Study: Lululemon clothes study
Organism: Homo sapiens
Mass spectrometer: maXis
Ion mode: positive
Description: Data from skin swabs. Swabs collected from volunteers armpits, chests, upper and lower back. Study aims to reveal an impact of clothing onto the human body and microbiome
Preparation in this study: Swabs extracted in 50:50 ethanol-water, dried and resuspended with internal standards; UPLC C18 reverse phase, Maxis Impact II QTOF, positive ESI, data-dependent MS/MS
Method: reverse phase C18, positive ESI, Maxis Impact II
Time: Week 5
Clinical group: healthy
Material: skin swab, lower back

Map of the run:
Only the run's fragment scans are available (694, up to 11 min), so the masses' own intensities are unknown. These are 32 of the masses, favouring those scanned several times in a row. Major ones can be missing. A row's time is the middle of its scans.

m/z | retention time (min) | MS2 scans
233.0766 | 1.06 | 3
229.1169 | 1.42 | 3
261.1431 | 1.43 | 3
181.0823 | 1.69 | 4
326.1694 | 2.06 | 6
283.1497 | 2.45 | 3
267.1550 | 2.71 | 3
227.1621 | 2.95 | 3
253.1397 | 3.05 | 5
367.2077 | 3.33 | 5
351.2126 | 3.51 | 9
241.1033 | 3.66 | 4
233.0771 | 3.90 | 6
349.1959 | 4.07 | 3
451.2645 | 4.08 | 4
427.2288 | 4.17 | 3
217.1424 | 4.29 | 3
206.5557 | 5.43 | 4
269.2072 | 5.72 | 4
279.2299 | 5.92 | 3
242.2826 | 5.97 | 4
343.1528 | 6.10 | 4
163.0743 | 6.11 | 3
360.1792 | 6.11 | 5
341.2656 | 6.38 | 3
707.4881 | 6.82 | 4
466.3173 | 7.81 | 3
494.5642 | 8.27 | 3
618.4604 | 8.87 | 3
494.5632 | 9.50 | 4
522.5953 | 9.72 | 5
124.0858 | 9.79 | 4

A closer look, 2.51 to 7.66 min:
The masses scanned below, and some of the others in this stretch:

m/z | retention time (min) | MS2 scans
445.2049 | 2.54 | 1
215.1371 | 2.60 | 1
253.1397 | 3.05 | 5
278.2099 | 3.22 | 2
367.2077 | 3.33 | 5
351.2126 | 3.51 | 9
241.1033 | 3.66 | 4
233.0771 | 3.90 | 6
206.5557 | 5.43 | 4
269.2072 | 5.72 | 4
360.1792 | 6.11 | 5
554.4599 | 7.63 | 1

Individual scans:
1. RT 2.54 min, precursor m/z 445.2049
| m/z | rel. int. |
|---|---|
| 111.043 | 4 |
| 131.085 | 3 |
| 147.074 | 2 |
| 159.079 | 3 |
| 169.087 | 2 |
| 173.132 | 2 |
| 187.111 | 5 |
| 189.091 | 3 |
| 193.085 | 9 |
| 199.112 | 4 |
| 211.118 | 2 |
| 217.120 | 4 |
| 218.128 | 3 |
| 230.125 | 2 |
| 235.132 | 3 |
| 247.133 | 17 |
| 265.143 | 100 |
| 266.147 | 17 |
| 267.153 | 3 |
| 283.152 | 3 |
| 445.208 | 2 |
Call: [M+H]+ of C21H32O10; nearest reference CC(C=CC1(O)C2(C)COC1(C)CC(OC1OC(CO)C(O)C(O)C1O)C2)=CC(=O)O, or a close isomer. Belongs to Prenol lipids.
Peaks:
- 445.208: C21H33O10+ precursor
- 265.143: C15H21O4+ loss of C6H12O6
- 247.133: C15H19O3+ loss of C6H14O7
- 235.132: C14H19O3+
- 211.118: C8H19O6+
- 199.112: C14H15O+
- 193.085: C11H13O3+
- 187.111: C13H15O+
- 111.043: C6H7O2+

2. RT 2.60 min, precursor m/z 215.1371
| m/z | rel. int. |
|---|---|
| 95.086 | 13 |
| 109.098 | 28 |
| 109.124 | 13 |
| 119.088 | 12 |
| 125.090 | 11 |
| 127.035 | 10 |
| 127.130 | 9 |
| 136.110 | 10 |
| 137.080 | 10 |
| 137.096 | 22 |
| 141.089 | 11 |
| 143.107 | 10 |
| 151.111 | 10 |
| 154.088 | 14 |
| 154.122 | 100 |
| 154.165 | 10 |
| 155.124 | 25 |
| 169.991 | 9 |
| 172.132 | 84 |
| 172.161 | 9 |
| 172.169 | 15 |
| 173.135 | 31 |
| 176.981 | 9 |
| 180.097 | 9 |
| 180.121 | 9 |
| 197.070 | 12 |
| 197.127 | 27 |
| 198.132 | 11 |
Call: Likely formula C10H18N2O3 ([M+H]+, ion C10H19N2O3+).
Structure candidates for C10H18N2O3 [M+H]+, most likely first:
- Dethiobiotin, CC1NC(=O)NC1CCCCCC(=O)O: 36%
- 2-[1-[(carbamoylamino)methyl]cyclohexyl]acetic acid, NC(=O)NCC1(CC(=O)O)CCCCC1: 16%
- something else: 48%
Peaks:
- 197.127: C10H17N2O2+ loss of H2O
- 172.132: C9H18NO2+ loss of HNCO
- 154.122: C9H16NO+ loss of CH3NO2
- 154.088: C8H12NO2+ loss of C2H7NO
- 143.107: C8H15O2+ loss of C2H4N2O
- 141.089: C8H13O2+ loss of C2H6N2O
- 137.096: C9H13O+ loss of CH6N2O2
- 95.086: C7H11+ loss of C3H8N2O3

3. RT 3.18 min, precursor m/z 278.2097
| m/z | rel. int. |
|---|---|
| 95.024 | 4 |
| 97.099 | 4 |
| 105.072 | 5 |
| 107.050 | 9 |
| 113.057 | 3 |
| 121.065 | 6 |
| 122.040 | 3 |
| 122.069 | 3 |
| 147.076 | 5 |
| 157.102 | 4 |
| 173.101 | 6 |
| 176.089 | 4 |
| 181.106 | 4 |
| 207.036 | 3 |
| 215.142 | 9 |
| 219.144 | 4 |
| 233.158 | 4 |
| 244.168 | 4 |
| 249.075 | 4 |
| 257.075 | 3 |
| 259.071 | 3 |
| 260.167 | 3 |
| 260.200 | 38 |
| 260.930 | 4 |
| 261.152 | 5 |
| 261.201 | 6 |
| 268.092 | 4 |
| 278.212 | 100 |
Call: Likely formula C17H27NO2 ([M+H]+, ion C17H28NO2+).
Structure candidates for C17H27NO2 [M+H]+, most likely first:
- COc1cccc(C2(O)CCCCC2CCN(C)C)c1: 38%
- something else: 62%
Peaks:
- 278.212: C17H28NO2+ precursor
- 260.200: C17H26NO+ loss of H2O
- 244.168: C16H22NO+
- 215.142: C15H19O+
- 121.065: C8H9O+ loss of C9H19NO
- 107.050: C7H7O+ loss of C10H21NO

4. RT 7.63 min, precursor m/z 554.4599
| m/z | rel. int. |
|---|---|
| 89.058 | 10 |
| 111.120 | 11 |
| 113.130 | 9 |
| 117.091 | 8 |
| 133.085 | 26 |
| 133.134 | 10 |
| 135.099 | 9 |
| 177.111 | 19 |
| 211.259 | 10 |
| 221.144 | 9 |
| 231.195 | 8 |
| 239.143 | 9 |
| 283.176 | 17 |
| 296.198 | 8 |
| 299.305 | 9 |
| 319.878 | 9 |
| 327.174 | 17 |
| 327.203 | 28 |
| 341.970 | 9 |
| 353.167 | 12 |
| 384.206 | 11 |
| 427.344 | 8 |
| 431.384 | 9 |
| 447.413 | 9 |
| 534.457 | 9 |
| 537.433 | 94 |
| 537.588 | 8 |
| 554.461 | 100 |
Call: Composition C29H64NO8+; not identified further. Another ion of the same compound would help confirm this.
Peaks:
- 554.461: C29H64NO8+ precursor
- 537.433: C29H61O8+ loss of NH3
- 327.203: C14H31O8+
- 283.176: C12H27O7+
- 231.195: C13H27O3+
- 117.091: C6H13O2+

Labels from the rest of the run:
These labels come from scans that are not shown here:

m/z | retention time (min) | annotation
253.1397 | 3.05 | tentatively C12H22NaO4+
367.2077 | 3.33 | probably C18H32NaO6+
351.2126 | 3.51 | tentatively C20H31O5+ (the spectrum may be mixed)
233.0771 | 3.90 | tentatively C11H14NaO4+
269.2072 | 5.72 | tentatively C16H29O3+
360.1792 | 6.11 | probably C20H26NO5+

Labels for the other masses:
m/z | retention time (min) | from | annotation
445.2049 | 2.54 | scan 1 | tentatively CC(C=CC1(O)C2(C)COC1(C)CC(OC1OC(CO)C(O)C(O)C1O)C2)=CC(=O)O or an isomer, C21H32O10 [M+H]+
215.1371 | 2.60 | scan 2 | probably C10H18N2O3 [M+H]+
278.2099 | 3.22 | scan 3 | probably C17H27NO2 [M+H]+
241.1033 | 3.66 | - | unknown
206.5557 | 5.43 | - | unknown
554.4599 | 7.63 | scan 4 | probably C29H64NO8+, in a PEG-type series, so probably a contaminant